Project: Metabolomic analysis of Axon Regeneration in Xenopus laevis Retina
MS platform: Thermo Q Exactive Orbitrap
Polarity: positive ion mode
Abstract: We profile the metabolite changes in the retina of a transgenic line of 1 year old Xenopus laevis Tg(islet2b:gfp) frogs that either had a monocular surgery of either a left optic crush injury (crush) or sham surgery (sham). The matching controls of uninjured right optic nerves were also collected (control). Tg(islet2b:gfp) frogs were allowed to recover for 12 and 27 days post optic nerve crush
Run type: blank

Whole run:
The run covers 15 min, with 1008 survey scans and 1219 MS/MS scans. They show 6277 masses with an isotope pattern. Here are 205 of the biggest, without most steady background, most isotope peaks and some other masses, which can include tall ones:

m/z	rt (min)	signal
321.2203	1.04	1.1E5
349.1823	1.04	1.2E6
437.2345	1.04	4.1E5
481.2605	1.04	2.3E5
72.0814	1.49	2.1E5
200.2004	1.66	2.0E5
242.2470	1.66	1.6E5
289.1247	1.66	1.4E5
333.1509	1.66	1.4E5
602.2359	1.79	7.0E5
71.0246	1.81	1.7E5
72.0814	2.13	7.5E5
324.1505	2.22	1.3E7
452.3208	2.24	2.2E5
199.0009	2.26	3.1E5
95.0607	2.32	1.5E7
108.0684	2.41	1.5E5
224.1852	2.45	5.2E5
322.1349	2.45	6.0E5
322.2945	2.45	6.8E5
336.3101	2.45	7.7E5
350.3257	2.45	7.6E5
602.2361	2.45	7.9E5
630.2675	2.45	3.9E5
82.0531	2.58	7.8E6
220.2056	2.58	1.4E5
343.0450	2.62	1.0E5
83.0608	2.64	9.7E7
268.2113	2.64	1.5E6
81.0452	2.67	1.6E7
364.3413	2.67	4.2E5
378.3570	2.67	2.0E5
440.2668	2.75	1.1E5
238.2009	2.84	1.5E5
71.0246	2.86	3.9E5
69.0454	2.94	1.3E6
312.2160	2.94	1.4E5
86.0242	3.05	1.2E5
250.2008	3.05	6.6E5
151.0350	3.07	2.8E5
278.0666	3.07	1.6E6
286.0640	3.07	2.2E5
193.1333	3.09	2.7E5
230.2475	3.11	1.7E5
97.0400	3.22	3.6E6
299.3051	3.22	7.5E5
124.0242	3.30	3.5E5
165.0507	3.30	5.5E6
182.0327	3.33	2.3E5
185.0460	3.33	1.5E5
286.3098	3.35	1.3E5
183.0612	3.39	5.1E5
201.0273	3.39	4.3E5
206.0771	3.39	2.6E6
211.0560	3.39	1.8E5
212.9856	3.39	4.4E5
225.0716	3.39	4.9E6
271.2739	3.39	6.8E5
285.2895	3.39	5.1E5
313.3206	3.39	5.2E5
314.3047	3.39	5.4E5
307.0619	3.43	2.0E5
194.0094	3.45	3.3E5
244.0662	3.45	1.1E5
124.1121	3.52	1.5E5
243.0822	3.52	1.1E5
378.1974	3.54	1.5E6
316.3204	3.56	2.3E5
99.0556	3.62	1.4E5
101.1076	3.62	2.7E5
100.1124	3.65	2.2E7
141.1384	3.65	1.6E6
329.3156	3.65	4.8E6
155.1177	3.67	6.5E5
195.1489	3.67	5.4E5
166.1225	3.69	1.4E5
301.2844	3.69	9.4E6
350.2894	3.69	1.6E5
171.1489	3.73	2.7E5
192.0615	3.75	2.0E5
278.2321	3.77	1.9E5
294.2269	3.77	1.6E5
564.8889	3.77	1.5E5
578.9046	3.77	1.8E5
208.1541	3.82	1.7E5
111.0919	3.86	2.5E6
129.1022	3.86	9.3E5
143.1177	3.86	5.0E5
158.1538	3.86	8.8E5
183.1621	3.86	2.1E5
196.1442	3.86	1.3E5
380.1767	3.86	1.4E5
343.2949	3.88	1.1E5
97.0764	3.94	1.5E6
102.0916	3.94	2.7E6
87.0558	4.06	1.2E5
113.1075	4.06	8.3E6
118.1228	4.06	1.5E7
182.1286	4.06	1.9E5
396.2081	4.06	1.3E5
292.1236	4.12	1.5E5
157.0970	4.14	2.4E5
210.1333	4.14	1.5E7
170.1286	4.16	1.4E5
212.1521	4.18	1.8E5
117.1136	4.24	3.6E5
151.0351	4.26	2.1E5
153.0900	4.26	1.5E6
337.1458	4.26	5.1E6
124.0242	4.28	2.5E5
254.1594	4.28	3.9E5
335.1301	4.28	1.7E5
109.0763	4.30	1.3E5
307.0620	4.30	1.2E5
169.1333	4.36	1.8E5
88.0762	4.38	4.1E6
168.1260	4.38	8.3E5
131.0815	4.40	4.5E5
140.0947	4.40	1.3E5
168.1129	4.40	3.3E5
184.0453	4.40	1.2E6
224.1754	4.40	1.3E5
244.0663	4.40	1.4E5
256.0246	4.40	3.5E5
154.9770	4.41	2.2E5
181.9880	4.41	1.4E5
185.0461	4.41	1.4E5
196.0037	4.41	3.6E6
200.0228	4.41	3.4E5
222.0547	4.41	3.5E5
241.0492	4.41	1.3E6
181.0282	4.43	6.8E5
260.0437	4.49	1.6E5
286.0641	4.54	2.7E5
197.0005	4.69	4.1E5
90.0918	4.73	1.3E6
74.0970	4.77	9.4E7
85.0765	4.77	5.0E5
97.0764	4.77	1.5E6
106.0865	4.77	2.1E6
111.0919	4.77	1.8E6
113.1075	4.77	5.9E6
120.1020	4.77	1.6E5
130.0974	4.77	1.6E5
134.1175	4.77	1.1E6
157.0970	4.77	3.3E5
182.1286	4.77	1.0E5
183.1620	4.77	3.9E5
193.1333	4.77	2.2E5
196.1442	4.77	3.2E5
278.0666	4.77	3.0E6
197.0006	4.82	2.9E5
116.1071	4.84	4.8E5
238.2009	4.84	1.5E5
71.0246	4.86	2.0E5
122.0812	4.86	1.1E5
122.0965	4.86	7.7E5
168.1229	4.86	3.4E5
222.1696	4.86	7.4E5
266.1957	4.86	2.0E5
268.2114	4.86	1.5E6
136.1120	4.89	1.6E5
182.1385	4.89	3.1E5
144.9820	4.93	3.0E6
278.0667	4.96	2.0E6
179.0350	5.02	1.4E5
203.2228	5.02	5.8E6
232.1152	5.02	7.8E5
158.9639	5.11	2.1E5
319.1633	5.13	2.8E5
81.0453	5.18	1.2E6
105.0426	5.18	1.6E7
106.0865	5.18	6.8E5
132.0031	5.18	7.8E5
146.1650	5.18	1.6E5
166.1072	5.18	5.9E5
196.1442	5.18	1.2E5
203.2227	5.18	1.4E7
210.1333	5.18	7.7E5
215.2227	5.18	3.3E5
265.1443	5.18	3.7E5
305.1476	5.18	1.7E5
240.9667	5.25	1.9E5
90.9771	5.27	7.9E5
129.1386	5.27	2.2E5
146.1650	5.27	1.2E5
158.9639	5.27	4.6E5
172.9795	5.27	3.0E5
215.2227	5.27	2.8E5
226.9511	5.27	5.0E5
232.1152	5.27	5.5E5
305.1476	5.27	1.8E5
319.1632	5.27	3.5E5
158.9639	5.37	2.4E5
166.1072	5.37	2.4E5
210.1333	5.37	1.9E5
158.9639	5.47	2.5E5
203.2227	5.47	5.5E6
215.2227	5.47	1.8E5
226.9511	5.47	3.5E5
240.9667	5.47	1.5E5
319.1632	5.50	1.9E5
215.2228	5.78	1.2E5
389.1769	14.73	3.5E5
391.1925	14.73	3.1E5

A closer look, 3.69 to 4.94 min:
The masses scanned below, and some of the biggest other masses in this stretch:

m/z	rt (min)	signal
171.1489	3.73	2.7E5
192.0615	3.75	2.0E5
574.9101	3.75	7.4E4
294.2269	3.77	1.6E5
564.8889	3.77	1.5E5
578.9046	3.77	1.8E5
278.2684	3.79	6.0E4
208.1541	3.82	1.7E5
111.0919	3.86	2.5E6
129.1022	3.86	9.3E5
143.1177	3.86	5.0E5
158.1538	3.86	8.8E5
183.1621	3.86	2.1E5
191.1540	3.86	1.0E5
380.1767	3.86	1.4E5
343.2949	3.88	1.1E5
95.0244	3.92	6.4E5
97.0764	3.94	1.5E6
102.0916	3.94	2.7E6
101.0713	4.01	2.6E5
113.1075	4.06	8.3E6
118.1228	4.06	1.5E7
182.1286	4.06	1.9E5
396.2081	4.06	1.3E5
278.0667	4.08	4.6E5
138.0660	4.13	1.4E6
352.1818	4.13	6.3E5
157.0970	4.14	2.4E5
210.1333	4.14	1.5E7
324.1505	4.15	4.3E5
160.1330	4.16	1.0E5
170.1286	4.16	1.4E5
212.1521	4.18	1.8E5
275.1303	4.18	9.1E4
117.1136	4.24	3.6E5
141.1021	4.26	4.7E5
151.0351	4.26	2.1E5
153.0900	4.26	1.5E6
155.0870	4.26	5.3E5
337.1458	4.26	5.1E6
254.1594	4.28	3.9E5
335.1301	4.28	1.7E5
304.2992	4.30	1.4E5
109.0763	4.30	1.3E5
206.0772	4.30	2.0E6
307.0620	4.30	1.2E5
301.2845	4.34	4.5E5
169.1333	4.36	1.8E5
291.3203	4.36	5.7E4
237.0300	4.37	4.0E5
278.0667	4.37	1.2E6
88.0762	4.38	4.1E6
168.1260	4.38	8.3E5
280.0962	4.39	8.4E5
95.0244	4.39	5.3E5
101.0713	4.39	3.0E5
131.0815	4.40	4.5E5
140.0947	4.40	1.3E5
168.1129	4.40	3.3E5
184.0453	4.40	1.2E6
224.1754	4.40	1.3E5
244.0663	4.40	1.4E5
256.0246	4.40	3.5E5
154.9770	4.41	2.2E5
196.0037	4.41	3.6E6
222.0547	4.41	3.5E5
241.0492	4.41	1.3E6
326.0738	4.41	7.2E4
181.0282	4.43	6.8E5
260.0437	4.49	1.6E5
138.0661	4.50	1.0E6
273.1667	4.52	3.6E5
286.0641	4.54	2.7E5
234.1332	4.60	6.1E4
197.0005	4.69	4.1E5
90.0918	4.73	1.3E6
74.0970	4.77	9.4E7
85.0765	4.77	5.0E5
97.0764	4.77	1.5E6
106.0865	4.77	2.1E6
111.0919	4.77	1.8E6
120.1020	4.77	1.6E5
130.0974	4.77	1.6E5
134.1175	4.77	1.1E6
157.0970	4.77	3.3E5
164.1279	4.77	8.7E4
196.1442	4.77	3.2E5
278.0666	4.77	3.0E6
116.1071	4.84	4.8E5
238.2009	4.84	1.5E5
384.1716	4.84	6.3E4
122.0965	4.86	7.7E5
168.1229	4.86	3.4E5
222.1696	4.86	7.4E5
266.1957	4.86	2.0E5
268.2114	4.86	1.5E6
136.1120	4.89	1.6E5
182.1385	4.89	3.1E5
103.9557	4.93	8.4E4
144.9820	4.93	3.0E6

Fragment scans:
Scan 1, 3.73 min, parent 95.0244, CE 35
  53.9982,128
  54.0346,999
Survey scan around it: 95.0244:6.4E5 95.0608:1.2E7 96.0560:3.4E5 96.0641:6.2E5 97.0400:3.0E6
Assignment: Best ion formula, uncertain: C4H3N2O+. May be an in-source fragment. Some main peaks are unassigned, so the spectrum may be mixed. The spectrum may be mixed.

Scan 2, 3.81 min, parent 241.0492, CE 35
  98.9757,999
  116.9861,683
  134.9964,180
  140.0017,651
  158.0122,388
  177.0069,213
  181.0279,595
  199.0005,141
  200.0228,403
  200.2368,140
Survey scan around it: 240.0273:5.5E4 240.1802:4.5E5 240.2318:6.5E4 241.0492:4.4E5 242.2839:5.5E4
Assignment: Reads as calcium adduct ion (CaC8H13N2O4+).

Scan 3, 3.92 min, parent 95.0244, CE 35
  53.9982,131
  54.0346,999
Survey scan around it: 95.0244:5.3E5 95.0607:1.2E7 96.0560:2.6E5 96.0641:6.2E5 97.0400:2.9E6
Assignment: Best ion formula, uncertain: C4H3N2O+. May be an in-source fragment. Some main peaks are unassigned, so the spectrum may be mixed. The spectrum may be mixed.

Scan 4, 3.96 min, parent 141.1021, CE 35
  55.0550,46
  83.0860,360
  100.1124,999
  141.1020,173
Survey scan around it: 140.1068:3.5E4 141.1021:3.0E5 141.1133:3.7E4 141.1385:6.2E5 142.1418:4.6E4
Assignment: Best ion formula, uncertain: C7H13N2O+. Some main peaks are unassigned, so the spectrum may be mixed. The spectrum may be mixed.

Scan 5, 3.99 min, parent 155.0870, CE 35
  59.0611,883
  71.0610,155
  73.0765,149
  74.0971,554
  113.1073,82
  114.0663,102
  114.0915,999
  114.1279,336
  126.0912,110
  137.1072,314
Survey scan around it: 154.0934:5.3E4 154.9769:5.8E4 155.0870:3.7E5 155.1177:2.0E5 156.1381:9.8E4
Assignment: Small ions: 74.0971 C4H12N+.

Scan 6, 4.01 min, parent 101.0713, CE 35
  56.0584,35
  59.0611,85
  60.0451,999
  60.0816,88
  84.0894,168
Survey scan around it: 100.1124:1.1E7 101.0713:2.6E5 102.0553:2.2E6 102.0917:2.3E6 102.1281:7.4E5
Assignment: Best ion formula, uncertain: C4H9N2O+. The spectrum may be mixed.
Peak formulas, by exact mass: m/z 60.0451 C2H6NO+ (loss of C2H3N); m/z 59.0611 C2H7N2+ (loss of C2H2O)

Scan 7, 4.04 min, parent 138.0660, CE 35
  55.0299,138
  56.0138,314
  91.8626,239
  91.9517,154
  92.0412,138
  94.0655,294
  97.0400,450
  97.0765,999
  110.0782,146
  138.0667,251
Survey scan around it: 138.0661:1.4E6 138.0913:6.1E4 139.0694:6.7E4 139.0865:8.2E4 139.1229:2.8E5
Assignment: Best ion formula, uncertain: C6H8N3O+.

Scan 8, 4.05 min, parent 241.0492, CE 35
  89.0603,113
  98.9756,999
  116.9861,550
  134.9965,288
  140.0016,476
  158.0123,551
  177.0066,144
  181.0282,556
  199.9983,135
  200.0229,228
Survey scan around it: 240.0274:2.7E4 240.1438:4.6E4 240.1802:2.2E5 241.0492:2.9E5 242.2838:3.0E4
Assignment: Reads as calcium adduct ion (CaC8H13N2O4+). A better scan would help confirm this.

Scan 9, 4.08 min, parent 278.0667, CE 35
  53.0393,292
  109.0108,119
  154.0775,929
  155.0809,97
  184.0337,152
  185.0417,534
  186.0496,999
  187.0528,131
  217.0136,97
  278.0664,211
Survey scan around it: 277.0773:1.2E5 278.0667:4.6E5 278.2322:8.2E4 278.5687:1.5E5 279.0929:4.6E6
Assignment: Small ions: 53.0393 C4H5+.

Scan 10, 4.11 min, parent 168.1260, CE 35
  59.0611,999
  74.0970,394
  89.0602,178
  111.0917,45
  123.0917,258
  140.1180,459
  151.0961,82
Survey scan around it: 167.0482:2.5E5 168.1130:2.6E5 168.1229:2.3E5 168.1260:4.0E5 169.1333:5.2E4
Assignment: Small ions: 140.1180 C7H14N3+, 123.0917 C7H11N2+, 74.0970 C4H12N+, 59.0611 C2H7N2+. The spectrum may be mixed.

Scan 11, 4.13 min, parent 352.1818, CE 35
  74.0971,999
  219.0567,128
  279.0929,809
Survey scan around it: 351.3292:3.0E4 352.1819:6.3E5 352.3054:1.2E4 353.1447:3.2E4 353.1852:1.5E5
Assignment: Small ions: 74.0971 C4H12N+. Formula candidates: C23H27ClN+ 0.16.

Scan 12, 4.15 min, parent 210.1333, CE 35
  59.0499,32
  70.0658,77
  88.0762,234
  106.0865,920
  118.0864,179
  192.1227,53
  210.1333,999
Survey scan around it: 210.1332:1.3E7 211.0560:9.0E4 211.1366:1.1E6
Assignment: [M+H]+ of C8H19NO5, probably bis-tris, OCCN(CCO)C(CO)(CO)CO. Likely class: Organonitrogen compounds.
Peak formulas, by exact mass: m/z 210.1333 precursor; m/z 192.1227 C8H18NO4+ (loss of H2O); m/z 118.0864 C5H12NO2+ (loss of C3H8O3); m/z 106.0865 C4H12NO2+ (piece *N(CCO)CCO); m/z 88.0762 C4H10NO+; m/z 70.0658 C4H8N+
Chance of each structure for C8H19NO5 [M+H]+: bis-tris, OCCN(CCO)C(CO)(CO)CO, p=87%; something else, p=13%

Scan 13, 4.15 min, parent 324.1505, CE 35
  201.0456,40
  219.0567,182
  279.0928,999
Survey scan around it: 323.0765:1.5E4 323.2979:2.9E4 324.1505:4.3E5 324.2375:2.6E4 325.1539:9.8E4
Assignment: Best ion formula, uncertain: C20H23NOP+.
Peak formulas, by exact mass: m/z 279.0928 C18H16OP+ (loss of C2H7N); m/z 201.0456 C12H10OP+

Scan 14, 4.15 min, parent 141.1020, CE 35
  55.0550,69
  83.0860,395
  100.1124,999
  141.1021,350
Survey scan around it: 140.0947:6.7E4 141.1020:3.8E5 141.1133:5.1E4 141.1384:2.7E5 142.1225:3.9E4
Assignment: Best ion formula, uncertain: C7H13N2O+. Some main peaks are unassigned, so the spectrum may be mixed.

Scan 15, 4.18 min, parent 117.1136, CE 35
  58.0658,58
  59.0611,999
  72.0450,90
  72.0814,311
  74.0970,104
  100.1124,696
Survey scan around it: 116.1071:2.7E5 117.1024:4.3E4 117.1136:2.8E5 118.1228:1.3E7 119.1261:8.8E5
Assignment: Possibly a dimer of the ion at 59.0611. Small ions: 100.1124 C6H14N+, 74.0970 C4H12N+, 72.0814 C4H10N+, 59.0611 C2H7N2+, 58.0658 C3H8N+.

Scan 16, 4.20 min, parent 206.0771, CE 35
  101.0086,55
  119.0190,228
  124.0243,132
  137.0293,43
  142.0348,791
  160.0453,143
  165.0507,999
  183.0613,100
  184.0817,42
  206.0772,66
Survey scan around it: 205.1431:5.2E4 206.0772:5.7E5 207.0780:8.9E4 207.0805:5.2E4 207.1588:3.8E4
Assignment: Reads as magnesium adduct ion (MgC8H12N3O2+).

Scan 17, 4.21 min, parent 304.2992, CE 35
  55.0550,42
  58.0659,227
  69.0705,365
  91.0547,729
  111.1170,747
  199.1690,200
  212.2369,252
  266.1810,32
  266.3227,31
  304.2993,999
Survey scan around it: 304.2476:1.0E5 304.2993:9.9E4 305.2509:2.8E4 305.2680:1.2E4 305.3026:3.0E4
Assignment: Likely Benzododecinium, CCCCCCCCCCCC[N+](C)(C)Cc1ccccc1 or a close isomer (C21H38N, [M]+). Likely class: Benzene and substituted derivatives. A better scan would help confirm this. The spectrum may be mixed.
Peak formulas, by exact mass: m/z 304.2993 precursor; m/z 212.2369 C14H30N+ (loss of C7H8); m/z 111.1170 C8H15+; m/z 91.0547 C7H7+; m/z 69.0705 C5H9+; m/z 58.0659 C3H8N+; m/z 55.0550 C4H7+

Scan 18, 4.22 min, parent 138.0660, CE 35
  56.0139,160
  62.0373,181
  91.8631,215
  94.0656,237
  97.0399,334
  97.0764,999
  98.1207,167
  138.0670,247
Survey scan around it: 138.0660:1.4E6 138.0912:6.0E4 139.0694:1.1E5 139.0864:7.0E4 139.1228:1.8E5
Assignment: Best ion formula, uncertain: C6H8N3O+.

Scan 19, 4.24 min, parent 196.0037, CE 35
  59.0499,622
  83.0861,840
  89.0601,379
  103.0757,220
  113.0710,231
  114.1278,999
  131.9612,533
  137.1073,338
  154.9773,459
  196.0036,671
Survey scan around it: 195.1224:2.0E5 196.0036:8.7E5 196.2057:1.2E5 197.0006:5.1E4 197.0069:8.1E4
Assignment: Reads as inorganic or metal-containing ion. A better scan would help confirm this.

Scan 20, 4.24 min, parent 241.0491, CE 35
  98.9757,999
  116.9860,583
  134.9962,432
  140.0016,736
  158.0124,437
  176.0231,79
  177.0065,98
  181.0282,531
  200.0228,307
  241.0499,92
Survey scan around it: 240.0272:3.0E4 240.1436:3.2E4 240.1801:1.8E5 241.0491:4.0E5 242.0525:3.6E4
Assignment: Reads as calcium adduct ion (CaC8H13N2O4+).

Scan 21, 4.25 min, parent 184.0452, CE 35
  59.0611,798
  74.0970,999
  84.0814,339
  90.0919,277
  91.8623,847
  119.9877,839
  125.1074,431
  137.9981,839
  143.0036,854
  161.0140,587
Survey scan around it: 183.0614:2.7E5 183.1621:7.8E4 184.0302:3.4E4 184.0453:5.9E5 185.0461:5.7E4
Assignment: No confident match or formula.

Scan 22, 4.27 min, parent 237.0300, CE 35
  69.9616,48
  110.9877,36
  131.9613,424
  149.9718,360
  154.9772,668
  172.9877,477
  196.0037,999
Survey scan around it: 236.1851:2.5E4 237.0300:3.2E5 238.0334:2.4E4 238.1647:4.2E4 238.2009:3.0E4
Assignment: Reads as inorganic or metal-containing ion.

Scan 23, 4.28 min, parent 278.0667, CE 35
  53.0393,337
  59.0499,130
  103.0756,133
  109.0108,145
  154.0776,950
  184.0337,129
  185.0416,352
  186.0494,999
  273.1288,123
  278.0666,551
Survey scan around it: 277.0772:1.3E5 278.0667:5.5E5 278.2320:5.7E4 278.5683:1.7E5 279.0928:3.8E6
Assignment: Small ions: 59.0499 C3H7O+, 53.0393 C4H5+.

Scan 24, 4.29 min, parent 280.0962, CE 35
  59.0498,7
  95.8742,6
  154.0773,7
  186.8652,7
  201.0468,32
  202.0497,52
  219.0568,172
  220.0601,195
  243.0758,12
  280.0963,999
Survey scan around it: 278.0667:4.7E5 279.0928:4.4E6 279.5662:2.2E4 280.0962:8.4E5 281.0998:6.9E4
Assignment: Reads as calcium adduct ion (CaC11H18N3O3+).

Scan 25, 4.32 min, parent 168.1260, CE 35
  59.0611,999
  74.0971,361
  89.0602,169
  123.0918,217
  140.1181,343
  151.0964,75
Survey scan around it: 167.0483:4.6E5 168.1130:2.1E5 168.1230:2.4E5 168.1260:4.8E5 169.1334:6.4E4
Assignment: Small ions: 140.1181 C7H14N3+, 123.0918 C7H11N2+, 74.0971 C4H12N+, 59.0611 C2H7N2+. The spectrum may be mixed.

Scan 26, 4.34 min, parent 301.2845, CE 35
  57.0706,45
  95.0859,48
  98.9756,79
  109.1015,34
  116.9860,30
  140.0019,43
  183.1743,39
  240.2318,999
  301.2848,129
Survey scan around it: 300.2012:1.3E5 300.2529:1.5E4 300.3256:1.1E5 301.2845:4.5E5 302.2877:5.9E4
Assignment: Likely lauramidopropyl dimethylamine oxide, CCCCCCCCCCCC(=O)NCCC[N+](C)(C)[O-] or a close isomer (C17H36N2O2, [M+H]+). Likely class: Fatty Acyls.
Peak formulas, by exact mass: m/z 301.2848 precursor; m/z 240.2318 C15H30NO+ (loss of C2H7NO); m/z 95.0859 C7H11+; m/z 57.0706 C4H9+

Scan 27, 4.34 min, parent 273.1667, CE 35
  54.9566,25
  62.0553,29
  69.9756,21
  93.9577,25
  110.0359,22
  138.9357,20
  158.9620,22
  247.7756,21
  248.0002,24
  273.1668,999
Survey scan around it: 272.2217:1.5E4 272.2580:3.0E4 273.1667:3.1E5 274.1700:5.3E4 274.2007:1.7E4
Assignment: Composition C12H26NaO5+; not identified further. Another ion of the same compound would help confirm this.

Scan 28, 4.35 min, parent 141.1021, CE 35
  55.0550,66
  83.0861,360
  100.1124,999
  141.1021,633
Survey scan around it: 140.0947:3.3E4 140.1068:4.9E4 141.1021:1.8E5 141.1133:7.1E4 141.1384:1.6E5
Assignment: Best ion formula, uncertain: C7H13N2O+. The spectrum may be mixed.

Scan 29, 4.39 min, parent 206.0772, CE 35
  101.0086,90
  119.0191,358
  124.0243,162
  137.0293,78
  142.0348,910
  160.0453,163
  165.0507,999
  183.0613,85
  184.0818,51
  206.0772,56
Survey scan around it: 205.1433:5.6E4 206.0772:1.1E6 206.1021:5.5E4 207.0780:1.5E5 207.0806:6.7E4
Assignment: Reads as magnesium adduct ion (MgC8H12N3O2+).

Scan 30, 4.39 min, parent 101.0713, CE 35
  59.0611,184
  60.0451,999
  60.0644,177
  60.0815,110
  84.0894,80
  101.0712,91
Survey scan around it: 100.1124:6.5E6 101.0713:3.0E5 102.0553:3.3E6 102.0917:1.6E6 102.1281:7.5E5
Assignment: Best ion formula, uncertain: C4H9N2O+. The spectrum may be mixed.
Peak formulas, by exact mass: m/z 101.0712 precursor; m/z 60.0451 C2H6NO+ (loss of C2H3N); m/z 59.0611 C2H7N2+ (loss of C2H2O)

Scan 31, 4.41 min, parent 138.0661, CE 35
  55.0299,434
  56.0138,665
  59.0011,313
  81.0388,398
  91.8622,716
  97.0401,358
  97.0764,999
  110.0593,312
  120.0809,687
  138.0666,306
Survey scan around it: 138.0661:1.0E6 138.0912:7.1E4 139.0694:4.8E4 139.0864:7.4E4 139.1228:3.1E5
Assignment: Best ion formula, uncertain: C6H8N3O+. This spectrum alone may not be enough to confirm it.

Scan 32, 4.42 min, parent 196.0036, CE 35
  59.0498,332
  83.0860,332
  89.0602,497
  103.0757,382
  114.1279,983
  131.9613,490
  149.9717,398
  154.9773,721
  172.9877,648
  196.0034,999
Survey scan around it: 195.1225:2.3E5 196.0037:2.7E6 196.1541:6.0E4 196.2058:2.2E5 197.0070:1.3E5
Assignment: Reads as inorganic or metal-containing ion. A better scan would help confirm this.

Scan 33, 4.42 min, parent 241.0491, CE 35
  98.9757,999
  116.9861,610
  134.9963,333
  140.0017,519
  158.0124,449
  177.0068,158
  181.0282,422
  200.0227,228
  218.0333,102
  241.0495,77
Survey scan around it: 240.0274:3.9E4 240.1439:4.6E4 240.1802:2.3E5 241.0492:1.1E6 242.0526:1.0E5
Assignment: Reads as calcium adduct ion (CaC8H13N2O4+).

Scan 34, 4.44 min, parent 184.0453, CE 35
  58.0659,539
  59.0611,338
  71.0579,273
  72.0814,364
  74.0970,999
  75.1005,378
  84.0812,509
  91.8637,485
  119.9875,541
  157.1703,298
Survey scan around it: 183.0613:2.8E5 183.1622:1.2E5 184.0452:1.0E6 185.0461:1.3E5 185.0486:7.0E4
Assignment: Small ions: 58.0659 C3H8N+.

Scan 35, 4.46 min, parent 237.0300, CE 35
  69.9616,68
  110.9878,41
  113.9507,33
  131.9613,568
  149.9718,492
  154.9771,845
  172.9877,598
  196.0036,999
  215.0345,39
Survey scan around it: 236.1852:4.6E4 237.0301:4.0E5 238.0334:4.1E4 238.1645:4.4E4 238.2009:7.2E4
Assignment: Reads as inorganic or metal-containing ion.

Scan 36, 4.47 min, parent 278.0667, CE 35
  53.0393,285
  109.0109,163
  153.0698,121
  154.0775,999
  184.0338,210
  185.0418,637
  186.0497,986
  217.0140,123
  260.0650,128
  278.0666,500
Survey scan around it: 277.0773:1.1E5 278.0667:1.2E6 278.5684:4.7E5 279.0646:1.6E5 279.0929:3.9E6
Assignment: Small ions: 53.0393 C4H5+.

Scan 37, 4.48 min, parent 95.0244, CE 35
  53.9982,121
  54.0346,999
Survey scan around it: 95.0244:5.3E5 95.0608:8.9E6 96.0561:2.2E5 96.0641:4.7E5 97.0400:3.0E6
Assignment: Best ion formula, uncertain: C4H3N2O+. May be an in-source fragment. Some main peaks are unassigned, so the spectrum may be mixed. The spectrum may be mixed.

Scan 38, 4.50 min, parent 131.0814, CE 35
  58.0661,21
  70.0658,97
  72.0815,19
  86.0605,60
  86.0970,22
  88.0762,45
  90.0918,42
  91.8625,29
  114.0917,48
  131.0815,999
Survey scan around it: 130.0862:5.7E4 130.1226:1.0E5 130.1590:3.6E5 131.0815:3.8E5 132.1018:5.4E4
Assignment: Ion C5H11N2O2+, likely [M+H]+ of C5H10N2O2; structure open.
Peak formulas, by exact mass: m/z 131.0815 precursor; m/z 88.0762 C4H10NO+ (loss of HNCO); m/z 86.0605 C4H8NO+ (loss of CH3NO); m/z 72.0815 C4H10N+ (loss of CHNO2); m/z 70.0658 C4H8N+ (loss of CH3NO2); m/z 58.0661 C3H8N+ (loss of C2H3NO2)

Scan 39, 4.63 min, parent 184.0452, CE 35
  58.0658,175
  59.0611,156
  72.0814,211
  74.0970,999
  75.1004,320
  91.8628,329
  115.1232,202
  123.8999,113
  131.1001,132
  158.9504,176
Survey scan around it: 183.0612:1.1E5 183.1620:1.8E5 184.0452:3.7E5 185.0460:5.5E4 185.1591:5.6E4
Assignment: Small ions: 58.0658 C3H8N+.

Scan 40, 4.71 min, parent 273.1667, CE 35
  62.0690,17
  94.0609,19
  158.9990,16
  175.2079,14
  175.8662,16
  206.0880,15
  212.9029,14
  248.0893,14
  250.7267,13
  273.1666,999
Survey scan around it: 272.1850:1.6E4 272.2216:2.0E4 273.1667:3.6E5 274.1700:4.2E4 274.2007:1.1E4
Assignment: Composition C12H26NaO5+; not identified further. Another ion of the same compound would help confirm this.

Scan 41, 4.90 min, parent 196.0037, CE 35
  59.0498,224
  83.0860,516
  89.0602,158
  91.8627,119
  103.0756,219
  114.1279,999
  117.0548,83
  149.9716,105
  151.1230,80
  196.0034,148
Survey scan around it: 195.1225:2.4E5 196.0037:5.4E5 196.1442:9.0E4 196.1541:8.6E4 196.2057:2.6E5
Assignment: No annotation.

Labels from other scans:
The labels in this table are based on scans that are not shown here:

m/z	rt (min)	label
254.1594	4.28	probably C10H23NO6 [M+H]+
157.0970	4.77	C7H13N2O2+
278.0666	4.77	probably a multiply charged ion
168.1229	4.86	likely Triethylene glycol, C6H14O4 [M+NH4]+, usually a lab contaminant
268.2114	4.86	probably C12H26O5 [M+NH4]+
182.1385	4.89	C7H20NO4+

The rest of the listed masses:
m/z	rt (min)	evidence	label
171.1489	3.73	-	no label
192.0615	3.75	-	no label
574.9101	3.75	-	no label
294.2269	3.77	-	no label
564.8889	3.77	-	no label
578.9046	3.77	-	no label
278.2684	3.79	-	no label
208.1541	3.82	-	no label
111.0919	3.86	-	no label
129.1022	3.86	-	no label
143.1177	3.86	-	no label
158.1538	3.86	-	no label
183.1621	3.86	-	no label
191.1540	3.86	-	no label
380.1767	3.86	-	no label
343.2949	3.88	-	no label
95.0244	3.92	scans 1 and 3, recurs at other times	tentatively C4H3N2O+ (the spectrum may be mixed) (perhaps background, or a peak's tail)
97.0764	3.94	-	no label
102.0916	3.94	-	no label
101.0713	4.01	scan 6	tentatively C4H9N2O+ (the spectrum may be mixed)
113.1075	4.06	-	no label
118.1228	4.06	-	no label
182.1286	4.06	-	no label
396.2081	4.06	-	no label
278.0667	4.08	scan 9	no label
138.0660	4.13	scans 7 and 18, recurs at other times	tentatively C6H8N3O+ (perhaps background, or a peak's tail)
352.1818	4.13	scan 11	no label
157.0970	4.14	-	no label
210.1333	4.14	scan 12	likely bis-tris, C8H19NO5 [M+H]+, usually a lab contaminant
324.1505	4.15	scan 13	tentatively C20H23NOP+
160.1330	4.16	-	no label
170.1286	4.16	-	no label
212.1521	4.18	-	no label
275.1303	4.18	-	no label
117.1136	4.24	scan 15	no label
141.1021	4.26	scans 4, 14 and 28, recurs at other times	tentatively C7H13N2O+ (the spectrum may be mixed) (perhaps background, or a peak's tail)
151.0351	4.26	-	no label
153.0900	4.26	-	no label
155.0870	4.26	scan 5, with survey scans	probably an isotope peak of 153.0900
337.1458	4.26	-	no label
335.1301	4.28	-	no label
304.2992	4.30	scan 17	likely Benzododecinium or an isomer, C21H38N [M]+ (the spectrum may be mixed), usually a lab contaminant
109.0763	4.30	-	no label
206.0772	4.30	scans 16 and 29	probably a magnesium adduct ion
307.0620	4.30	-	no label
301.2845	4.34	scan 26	likely lauramidopropyl dimethylamine oxide or an isomer, C17H36N2O2 [M+H]+, usually a lab contaminant
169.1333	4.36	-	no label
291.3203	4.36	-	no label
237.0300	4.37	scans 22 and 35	probably an inorganic or metal-containing ion
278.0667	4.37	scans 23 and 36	no label
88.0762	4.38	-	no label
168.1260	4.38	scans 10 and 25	no label
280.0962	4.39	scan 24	probably a calcium adduct ion
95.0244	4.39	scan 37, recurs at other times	tentatively C4H3N2O+ (the spectrum may be mixed) (perhaps background, or a peak's tail)
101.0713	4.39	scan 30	tentatively C4H9N2O+ (the spectrum may be mixed)
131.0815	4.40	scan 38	probably C5H10N2O2 [M+H]+
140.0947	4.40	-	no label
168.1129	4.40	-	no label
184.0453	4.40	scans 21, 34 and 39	no label
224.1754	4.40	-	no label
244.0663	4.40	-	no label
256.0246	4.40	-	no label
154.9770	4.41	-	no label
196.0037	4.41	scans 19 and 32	probably an inorganic or metal-containing ion
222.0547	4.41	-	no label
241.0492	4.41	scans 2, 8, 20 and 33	probably a calcium adduct ion
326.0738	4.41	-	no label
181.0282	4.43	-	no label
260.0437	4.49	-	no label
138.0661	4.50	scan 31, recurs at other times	tentatively C6H8N3O+ (perhaps background, or a peak's tail)
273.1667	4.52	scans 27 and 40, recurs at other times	probably C12H26NaO5+ (perhaps background, or a peak's tail)
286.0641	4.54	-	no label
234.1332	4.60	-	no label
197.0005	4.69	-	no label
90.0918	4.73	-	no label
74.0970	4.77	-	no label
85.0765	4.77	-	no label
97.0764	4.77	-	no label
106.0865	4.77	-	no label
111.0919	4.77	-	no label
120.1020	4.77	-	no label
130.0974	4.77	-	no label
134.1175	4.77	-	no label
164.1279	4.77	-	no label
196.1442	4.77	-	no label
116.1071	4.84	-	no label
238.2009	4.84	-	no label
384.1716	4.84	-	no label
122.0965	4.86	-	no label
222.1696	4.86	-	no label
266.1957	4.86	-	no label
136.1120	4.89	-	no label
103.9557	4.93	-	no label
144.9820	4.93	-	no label